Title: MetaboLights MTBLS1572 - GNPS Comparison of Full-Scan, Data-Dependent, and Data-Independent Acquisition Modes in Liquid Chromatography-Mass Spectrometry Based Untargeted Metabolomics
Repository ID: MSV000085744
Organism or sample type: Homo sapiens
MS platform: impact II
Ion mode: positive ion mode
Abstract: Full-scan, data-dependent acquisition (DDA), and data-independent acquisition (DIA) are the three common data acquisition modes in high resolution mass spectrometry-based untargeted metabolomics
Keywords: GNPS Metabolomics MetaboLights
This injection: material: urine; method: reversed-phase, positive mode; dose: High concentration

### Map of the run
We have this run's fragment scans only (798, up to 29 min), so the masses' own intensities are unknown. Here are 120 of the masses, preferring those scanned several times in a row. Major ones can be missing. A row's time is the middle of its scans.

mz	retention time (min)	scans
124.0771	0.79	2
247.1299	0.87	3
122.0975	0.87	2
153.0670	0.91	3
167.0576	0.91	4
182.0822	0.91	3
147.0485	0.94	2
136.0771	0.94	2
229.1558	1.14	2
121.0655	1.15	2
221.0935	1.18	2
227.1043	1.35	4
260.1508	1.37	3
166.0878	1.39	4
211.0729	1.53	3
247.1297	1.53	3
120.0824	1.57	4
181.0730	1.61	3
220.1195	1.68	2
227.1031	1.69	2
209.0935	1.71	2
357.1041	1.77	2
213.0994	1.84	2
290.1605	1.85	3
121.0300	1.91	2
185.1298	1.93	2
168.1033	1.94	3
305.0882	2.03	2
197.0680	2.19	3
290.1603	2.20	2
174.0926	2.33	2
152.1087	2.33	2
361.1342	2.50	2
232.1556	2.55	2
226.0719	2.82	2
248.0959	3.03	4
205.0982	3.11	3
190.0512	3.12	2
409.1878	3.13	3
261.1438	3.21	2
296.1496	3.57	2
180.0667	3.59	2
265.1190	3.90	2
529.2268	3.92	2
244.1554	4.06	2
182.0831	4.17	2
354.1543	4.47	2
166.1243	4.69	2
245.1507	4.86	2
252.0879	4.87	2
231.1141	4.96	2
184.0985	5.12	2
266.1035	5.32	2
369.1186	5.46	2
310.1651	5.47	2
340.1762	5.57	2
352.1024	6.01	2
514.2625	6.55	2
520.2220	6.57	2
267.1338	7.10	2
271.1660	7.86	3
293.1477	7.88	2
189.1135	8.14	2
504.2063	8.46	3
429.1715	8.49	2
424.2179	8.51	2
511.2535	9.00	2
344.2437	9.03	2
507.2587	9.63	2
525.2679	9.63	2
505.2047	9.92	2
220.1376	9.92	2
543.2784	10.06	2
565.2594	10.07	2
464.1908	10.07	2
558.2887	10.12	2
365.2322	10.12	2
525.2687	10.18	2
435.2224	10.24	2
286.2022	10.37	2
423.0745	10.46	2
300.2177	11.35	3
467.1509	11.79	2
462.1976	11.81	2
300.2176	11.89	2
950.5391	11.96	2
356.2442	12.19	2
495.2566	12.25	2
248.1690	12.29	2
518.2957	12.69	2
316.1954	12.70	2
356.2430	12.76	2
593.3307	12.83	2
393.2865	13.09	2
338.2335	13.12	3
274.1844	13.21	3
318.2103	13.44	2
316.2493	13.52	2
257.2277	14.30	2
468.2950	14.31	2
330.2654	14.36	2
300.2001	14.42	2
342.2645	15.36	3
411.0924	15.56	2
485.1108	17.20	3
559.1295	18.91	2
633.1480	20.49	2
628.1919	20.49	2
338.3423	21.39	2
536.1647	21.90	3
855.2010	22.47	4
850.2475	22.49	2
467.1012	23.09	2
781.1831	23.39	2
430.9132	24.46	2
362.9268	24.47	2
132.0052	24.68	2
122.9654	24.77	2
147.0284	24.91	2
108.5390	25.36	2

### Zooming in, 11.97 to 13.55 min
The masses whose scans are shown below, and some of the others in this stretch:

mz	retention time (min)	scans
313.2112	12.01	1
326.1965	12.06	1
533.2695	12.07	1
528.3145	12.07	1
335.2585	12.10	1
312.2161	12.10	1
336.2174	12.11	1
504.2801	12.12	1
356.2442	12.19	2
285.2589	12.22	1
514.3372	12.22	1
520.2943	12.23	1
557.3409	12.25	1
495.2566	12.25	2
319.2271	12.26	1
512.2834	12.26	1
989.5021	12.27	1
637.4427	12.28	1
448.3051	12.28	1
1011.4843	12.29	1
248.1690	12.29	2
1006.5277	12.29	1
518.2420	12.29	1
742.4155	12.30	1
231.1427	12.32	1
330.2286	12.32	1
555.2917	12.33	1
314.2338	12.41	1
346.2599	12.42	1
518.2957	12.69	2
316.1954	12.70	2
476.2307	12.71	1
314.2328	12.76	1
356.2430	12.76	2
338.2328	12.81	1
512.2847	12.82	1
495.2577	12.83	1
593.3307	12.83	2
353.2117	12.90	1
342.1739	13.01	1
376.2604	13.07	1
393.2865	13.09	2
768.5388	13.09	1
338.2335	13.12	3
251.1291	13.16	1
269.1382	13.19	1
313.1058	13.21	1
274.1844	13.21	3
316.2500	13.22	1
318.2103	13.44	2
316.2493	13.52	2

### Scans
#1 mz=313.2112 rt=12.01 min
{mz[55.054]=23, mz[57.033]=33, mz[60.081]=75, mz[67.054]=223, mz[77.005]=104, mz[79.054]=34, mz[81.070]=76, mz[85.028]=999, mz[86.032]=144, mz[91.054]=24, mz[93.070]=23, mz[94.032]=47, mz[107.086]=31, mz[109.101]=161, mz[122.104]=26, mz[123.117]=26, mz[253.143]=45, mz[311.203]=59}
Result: Tentative composition C16H29N2O4+. Estimated probability 0.70.
Annotated peaks: 60.081 C3H10N+; 67.054 C5H7+; 81.070 C6H9+; 85.028 C4H5O2+; 109.101 C8H13+; 253.143 C14H21O4+ loss of C2H8N2

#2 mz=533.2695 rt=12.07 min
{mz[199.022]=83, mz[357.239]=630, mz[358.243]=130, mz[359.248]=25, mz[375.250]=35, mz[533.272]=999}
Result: Ion C27H42NaO9+, likely [M+Na]+ of C27H42O9; structure open. Estimated probability 0.89. Likely class: Steroids and steroid derivatives.
Chance of each structure for C27H42O9 [M+Na]+: 17alpha-hydroxypregnanolone glucuronide, CC(=O)C1(O)CCC2C3CCC4CC(OC5OC(C(=O)O)C(O)C(O)C5O)CCC4(C)C3CCC21C (0.08); CC12CCC(O)CC1CCC1C2CCC2(C)C(C(=O)COC3OC(C(=O)O)C(O)C(O)C3O)CCC12 (0.06); other (0.86)
Annotated peaks: 199.022 C6H8NaO6+; 357.239 C21H34NaO3+; 533.272 C27H42NaO9+ precursor

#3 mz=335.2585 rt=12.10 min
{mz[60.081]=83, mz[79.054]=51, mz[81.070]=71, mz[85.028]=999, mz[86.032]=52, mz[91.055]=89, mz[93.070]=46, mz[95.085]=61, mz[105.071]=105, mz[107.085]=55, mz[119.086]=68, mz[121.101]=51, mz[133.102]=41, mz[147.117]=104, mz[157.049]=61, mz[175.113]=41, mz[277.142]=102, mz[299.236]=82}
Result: Low-mass fragments fit 147.117 C11H15+, 105.071 C8H9+, 91.055 C7H7+, 60.081 C3H10N+. Tentative formulas, best first: C21H35O3+ 0.44. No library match.

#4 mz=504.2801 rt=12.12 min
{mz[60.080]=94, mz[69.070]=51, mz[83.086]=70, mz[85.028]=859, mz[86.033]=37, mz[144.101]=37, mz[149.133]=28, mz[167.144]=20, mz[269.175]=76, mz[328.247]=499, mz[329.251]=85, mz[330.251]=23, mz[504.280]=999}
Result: Neutral losses: C6H8O6 to 328.247. Low-mass fragments fit 83.086 C6H11+, 69.070 C5H9+, 60.080 C3H10N+. Tentative formulas, best first: C28H42NO5S+ 0.23; C24H42NO10+ 0.16. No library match.

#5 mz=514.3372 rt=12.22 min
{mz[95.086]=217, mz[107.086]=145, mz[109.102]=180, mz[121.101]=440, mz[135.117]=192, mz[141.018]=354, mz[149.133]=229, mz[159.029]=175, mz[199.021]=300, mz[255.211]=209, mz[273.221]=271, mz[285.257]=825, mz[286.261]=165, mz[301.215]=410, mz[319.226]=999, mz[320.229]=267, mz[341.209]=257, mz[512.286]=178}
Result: Ion C27H48NO8+, likely [M+NH4]+ of C27H44O8; structure open. This scan alone may not settle the call. Estimated probability 0.79.
Chance of each structure for C27H44O8 [M+NH4]+: Pregnanediol glucuronide, CC(O)C1CCC2C3CCC4CC(OC5OC(C(=O)O)C(O)C(O)C5O)CCC4(C)C3CCC12C (0.41); CC(O)C1CCC2C3CCC4CC(OC5C(O)OC(C(=O)O)C(O)C5O)CCC4(C)C3CCC12C (0.03); other (0.56)
Annotated peaks: 95.086 C7H11+; 107.086 C8H11+; 109.102 C8H13+; 121.101 C9H13+; 135.117 C10H15+; 141.018 C6H5O4+; 149.133 C11H17+; 159.029 C6H7O5+; 255.211 C19H27+; 273.221 C19H29O+; 285.257 C21H33+; 319.226 C20H31O3+

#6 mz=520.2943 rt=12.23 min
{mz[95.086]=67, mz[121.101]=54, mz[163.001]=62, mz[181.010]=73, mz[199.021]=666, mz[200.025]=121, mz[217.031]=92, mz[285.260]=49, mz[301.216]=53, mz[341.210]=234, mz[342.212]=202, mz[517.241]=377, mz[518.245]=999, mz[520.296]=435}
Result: Low-mass fragments fit 121.101 C9H13+, 95.086 C7H11+. No confident formula. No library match.

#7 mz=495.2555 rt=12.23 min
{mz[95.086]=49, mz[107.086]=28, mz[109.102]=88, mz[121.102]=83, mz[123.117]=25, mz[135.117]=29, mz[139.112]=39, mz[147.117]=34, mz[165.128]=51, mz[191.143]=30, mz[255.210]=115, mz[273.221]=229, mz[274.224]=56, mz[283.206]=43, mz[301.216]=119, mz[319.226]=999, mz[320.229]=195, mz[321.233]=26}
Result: Tentative composition C26H39O9+. Estimated probability 0.62.
Chance of each structure for C26H38O9 [M+H]+: CC12CCC3C(CCC4C(C)(C(=O)OC5OC(C(=O)O)C(O)C(O)C5O)CCCC34C)(CC1=O)C2 (in silico) (0.11); other (0.89)
Annotated peaks: 95.086 C7H11+; 109.102 C8H13+; 121.102 C9H13+; 165.128 C11H17O+; 255.210 C19H27+; 273.221 C19H29O+; 283.206 C20H27O+; 301.216 C20H29O2+; 319.226 C20H31O3+

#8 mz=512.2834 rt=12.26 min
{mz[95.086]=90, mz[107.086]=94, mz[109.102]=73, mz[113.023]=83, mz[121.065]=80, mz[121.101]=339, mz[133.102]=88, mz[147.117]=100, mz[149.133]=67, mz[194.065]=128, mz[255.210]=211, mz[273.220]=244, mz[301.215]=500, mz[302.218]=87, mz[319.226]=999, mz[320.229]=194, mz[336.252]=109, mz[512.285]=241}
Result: Ion C26H42NO9+, likely [M+NH4]+ of C26H38O9; structure open. Estimated probability 0.88.
Annotated peaks: 95.086 C7H11+; 107.086 C8H11+; 109.102 C8H13+; 113.023 C5H5O3+; 121.065 C8H9O+; 121.101 C9H13+; 133.102 C10H13+; 147.117 C11H15+; 149.133 C11H17+; 194.065 C6H12NO6+; 255.210 C19H27+; 273.220 C19H29O+; 301.215 C20H29O2+; 319.226 C20H31O3+; 336.252 C20H34NO3+; 512.285 C26H42NO9+ precursor

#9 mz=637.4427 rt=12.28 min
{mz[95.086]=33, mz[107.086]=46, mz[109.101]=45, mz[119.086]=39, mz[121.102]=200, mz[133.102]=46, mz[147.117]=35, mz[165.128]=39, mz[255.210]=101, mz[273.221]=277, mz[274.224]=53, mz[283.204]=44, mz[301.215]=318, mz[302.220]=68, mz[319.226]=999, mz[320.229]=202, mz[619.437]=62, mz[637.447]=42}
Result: Tentative composition C40H61O6+. This scan alone may not settle the call. Estimated probability 0.60.
Annotated peaks: 107.086 C8H11+; 109.101 C8H13+; 121.102 C9H13+; 133.102 C10H13+; 255.210 C19H27+; 273.221 C19H29O+; 283.204 C20H27O+; 301.215 C20H29O2+; 319.226 C20H31O3+; 619.437 C40H59O5+ loss of H2O; 637.447 C40H61O6+ precursor

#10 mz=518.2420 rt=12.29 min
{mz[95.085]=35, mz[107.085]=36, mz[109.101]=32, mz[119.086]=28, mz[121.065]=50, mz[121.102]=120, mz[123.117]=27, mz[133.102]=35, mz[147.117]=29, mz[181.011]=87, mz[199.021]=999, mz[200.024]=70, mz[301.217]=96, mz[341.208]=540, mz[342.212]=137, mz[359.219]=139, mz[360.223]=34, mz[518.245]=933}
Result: Low-mass fragments fit 121.102 C9H13+. Tentative formulas, best first: C24H40NO9S+ 0.10. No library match.

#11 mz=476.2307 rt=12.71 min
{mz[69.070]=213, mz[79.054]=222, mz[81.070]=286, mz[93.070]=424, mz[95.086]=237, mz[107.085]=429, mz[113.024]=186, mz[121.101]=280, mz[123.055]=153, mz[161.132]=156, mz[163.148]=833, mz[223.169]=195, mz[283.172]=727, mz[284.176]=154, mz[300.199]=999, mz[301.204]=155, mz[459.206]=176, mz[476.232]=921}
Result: Neutral losses: NH3 to 459.206. Tentative formulas, best first: C26H35KN3O3+ 0.85. If right, neutral C26H35N3O3, [M+K]+. If C26H35KN3O3+: fragments: 459.206 C26H32KN2O3+, 283.172 C19H23O2+, 223.169 C14H23O2+, 163.148 C12H19+, 161.132 C12H17+, 123.055 C6H7N2O+, 121.101 C9H13+, 113.024 C5H5O3+, 107.085 C8H11+, 95.086 C7H11+, 93.070 C7H9+, 81.070 C6H9+, 79.054 C6H7+, 69.070 C5H9+. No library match.

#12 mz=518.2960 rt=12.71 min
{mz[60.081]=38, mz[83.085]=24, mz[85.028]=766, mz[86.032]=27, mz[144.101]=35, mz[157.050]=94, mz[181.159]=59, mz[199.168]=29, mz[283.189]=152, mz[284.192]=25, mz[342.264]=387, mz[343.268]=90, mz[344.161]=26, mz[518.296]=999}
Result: Neutral losses: C6H8O6 to 342.264. Tentative formulas, best first: C29H44NO5S+ 0.24. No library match.

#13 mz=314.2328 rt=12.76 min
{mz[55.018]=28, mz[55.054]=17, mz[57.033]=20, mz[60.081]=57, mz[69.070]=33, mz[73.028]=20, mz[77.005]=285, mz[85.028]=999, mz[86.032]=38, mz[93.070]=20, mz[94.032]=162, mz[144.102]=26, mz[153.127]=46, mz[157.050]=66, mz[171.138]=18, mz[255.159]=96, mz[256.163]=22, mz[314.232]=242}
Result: Lipid: CAR 10:1 (C17H31NO4, [M+H]+). Double-bond position and branching are not determined.
Annotated peaks: 60.081 C3H10N+; 85.028 C4H5O2+; 153.127 C10H17O+; 157.050 C7H9O4+; 255.159 C14H23O4+ loss of C3H9N; 314.232 C17H32NO4+ precursor

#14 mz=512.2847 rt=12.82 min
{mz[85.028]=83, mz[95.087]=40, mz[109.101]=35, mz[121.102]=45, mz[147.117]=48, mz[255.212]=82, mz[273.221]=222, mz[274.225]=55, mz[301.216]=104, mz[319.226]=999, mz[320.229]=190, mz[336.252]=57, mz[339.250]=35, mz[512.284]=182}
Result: Ion C26H42NO9+, likely [M+NH4]+ of C26H38O9; structure open. Estimated probability 0.85.
Annotated peaks: 85.028 C4H5O2+; 95.087 C7H11+; 121.102 C9H13+; 147.117 C11H15+; 255.212 C19H27+; 273.221 C19H29O+; 301.216 C20H29O2+; 319.226 C20H31O3+; 336.252 C20H34NO3+; 512.284 C26H42NO9+ precursor

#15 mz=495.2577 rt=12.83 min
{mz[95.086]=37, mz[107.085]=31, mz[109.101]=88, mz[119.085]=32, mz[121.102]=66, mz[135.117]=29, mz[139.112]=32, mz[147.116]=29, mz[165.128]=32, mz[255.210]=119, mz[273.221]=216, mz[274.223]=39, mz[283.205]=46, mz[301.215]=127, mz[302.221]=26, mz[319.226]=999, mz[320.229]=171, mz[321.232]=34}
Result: Elutes with scan 14, and the two masses fit one molecule, C26H38O9, as [M+NH4]+ there and [M+H]+ here. That would make the ion C26H39O9+.
Chance of each structure for C26H38O9 [M+H]+: CC12CCC3C(CCC4C(C)(C(=O)OC5OC(C(=O)O)C(O)C(O)C5O)CCCC34C)(CC1=O)C2 (in silico) (0.11); other (0.89)
Annotated peaks: 109.101 C8H13+; 121.102 C9H13+; 255.210 C19H27+; 273.221 C19H29O+; 283.205 C20H27O+; 301.215 C20H29O2+; 319.226 C20H31O3+

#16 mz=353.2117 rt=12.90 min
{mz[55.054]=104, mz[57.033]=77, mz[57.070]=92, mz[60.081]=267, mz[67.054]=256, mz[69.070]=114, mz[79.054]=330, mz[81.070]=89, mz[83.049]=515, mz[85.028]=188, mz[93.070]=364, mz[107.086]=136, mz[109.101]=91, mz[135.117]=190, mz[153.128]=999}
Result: Low-mass fragments fit 135.117 C10H15+, 109.101 C8H13+, 107.086 C8H11+, 93.070 C7H9+, 81.070 C6H9+, 69.070 C5H9+, 60.081 C3H10N+, 57.070 C4H9+, 57.033 C3H5O+, 55.054 C4H7+. No confident formula. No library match.

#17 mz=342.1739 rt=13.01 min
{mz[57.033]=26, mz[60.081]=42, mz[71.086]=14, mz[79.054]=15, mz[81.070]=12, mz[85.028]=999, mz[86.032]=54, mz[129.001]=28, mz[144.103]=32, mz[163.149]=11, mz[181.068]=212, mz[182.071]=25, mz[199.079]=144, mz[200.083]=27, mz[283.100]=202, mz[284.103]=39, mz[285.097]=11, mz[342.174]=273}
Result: Neutral losses: C3H9N to 283.100. Tentative formulas, best first: C17H28NO4S+ 0.39. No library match.

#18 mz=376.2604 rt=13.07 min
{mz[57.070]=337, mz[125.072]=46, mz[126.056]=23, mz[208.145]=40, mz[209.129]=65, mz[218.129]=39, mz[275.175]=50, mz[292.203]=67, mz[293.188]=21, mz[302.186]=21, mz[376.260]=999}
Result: Likely CC(C)(C)C(=O)Nc1cc(NC(=O)C(C)(C)C)cc(NC(=O)C(C)(C)C)c1 (C21H33N3O3, [M+H]+). Estimated probability 0.74. Likely class: Benzene and substituted derivatives.
Chance of each structure for C21H33N3O3 [M+H]+: CC(C)(C)C(=O)Nc1cc(NC(=O)C(C)(C)C)cc(NC(=O)C(C)(C)C)c1 (0.74); other (0.26)
Annotated peaks: 57.070 C4H9+ (*C(C)(C)C); 125.072 C6H9N2O+; 126.056 C6H8NO2+; 208.145 C11H18N3O+; 209.129 C11H17N2O2+; 218.129 C12H16N3O+; 275.175 C16H23N2O2+ (*c1cc(NC(=O)C(C)(C)C)cc(NC(=O)C(C)(C)C)c1); 292.203 C16H26N3O2+ (*Nc1cc(NC(=O)C(C)(C)C)cc(NC(=O)C(C)(C)C)c1); 302.186 C17H24N3O2+ loss of C4H10O; 376.260 C21H34N3O3+ precursor

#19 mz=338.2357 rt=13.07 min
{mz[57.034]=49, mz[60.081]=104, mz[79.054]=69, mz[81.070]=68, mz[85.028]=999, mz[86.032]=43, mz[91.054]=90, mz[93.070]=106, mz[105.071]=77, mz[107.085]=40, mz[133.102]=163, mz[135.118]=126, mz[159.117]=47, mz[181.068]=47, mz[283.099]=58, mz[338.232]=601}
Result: Ion C19H32NO4+, likely [M+H]+ of C19H31NO4; structure open. This scan alone may not settle the call. Estimated probability 0.71.
Annotated peaks: 57.034 C3H5O+; 60.081 C3H10N+; 79.054 C6H7+; 81.070 C6H9+; 85.028 C4H5O2+; 91.054 C7H7+; 93.070 C7H9+; 105.071 C8H9+; 133.102 C10H13+; 135.118 C10H15+; 159.117 C12H15+; 338.232 C19H32NO4+ precursor

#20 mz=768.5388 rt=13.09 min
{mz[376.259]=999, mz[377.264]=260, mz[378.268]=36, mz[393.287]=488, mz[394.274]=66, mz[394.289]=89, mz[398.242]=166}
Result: Comes out with scan 18, and together they fit one molecule, C21H33N3O3, as [M+H]+ there and [2M+NH4]+ here. [2M+NH4]+ of C21H33N3O3; best candidate, uncertain: CC(C)(C)C(=O)Nc1cc(NC(=O)C(C)(C)C)cc(NC(=O)C(C)(C)C)c1. Estimated probability 0.68. Likely class: Benzene and substituted derivatives. This ion alone may not settle the call.

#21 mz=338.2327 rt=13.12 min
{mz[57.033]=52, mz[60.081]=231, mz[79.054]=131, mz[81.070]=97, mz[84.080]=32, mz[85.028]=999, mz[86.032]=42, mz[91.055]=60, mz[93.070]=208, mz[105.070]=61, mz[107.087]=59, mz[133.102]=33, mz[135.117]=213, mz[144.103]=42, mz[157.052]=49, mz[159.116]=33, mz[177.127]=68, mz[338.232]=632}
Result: Ion C19H32NO4+, likely [M+H]+ of C19H31NO4; structure open. Estimated probability 0.79.
Annotated peaks: 57.033 C3H5O+; 60.081 C3H10N+; 79.054 C6H7+; 81.070 C6H9+; 85.028 C4H5O2+; 91.055 C7H7+; 93.070 C7H9+; 105.070 C8H9+; 107.087 C8H11+; 135.117 C10H15+; 144.103 C7H14NO2+; 177.127 C12H17O+; 338.232 C19H32NO4+ precursor

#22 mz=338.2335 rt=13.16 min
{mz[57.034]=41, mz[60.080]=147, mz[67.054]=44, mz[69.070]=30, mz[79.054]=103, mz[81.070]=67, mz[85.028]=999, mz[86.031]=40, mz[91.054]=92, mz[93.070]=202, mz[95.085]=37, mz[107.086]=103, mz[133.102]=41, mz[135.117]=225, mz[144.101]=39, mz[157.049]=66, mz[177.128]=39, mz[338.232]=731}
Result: Ion C19H32NO4+, likely [M+H]+ of C19H31NO4; structure open. Estimated probability 0.79.
Annotated peaks: 57.034 C3H5O+; 60.080 C3H10N+; 67.054 C5H7+; 79.054 C6H7+; 81.070 C6H9+; 85.028 C4H5O2+; 91.054 C7H7+; 93.070 C7H9+; 107.086 C8H11+; 133.102 C10H13+; 135.117 C10H15+; 157.049 C7H9O4+; 338.232 C19H32NO4+ precursor

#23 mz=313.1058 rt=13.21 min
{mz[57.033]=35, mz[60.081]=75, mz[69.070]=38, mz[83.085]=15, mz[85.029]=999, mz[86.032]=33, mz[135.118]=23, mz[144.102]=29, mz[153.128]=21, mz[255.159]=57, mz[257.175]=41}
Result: Low-mass fragments fit 85.029 C4H5O2+, 60.081 C3H10N+. Often a marker: 85.029 (the acylcarnitine marker); isomers are possible. Tentative formulas, best first: C13H17N2O7+ 0.17; C14H21N2O2S2+ 0.10. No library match.

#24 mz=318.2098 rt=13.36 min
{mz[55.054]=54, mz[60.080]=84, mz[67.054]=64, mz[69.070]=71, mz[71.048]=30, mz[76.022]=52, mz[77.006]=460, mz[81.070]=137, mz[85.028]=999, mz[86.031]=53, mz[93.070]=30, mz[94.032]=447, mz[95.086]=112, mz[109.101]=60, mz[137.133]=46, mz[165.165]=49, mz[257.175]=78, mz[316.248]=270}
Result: Low-mass fragments fit 109.101 C8H13+, 95.086 C7H11+, 69.070 C5H9+, 67.054 C5H7+, 60.080 C3H10N+, 55.054 C4H7+. Tentative formulas, best first: C16H32NO3S+ 0.40. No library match.

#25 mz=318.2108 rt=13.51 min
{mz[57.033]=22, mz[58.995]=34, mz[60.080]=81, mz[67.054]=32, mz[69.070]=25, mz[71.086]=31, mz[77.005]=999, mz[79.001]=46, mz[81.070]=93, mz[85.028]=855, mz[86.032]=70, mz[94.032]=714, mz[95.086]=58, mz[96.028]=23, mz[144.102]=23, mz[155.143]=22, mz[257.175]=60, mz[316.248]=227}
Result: Low-mass fragments fit 95.086 C7H11+, 60.080 C3H10N+. Tentative formulas, best first: C16H32NO3S+ 0.49. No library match.

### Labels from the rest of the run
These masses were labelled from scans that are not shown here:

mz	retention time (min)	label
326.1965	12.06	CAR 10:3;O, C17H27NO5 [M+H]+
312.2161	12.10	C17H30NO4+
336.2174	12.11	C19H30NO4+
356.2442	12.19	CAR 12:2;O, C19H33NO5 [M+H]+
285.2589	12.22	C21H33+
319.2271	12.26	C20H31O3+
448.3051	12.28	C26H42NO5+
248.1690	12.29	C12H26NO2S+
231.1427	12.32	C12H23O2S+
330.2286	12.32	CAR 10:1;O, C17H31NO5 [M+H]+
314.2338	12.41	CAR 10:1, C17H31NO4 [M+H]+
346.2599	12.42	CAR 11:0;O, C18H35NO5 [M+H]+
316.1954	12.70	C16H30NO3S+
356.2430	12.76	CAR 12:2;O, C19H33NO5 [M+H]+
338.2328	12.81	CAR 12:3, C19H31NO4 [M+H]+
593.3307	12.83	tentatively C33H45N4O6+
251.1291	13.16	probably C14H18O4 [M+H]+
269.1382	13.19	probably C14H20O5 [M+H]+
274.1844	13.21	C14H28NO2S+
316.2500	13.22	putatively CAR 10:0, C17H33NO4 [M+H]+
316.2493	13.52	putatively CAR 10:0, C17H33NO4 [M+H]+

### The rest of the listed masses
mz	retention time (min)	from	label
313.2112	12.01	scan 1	tentatively C16H29N2O4+
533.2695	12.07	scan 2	probably C27H42O9 [M+Na]+
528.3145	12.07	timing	probably [M+NH4]+ of the molecule that gives 533.2695 (C27H42O9)
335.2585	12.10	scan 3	not assigned
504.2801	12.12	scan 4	not assigned
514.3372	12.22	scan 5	probably C27H44O8 [M+NH4]+
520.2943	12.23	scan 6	not assigned
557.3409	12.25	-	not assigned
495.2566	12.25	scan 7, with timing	probably [M+H]+ of the molecule that gives 512.2834 (C26H38O9)
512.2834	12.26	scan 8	probably C26H38O9 [M+NH4]+
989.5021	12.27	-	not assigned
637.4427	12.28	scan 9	tentatively C40H61O6+
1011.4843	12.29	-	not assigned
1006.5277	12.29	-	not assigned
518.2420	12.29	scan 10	not assigned
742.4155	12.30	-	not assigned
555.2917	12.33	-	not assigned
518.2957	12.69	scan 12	not assigned
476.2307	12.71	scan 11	not assigned
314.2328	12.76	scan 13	CAR 10:1, C17H31NO4 [M+H]+
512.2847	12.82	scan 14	probably C26H38O9 [M+NH4]+
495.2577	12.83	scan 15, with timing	probably [M+H]+ of the molecule that gives 512.2847 (C26H38O9)
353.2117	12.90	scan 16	not assigned
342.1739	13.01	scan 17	not assigned
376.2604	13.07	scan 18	likely CC(C)(C)C(=O)Nc1cc(NC(=O)C(C)(C)C)cc(NC(=O)C(C)(C)C)c1, C21H33N3O3 [M+H]+, usually a lab contaminant
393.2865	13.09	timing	probably [M+NH4]+ of the molecule that gives 376.2604 (C21H33N3O3), usually a lab contaminant
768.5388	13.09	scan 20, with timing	probably [2M+NH4]+ of the molecule that gives 376.2604 (C21H33N3O3), usually a lab contaminant
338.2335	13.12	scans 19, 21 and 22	probably C19H31NO4 [M+H]+
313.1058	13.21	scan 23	not assigned
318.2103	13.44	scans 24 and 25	not assigned

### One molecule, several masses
- At 12.07 min, 2 masses probably come from one molecule, C27H42O9: 533.2695 [M+Na]+ and 528.3145 [M+NH4]+.
- At 12.26 min, 2 masses probably come from one molecule, C26H38O9: 512.2834 [M+NH4]+ and 495.2566 [M+H]+.
- At 12.82 min, 2 masses probably come from one molecule, C26H38O9: 512.2847 [M+NH4]+ and 495.2577 [M+H]+.
- At 13.07 min, 3 masses probably come from one molecule, likely CC(C)(C)C(=O)Nc1cc(NC(=O)C(C)(C)C)cc(NC(=O)C(C)(C)C)c1 (C21H33N3O3), usually a lab contaminant: 376.2604 [M+H]+, 393.2865 [M+NH4]+ and 768.5388 [2M+NH4]+.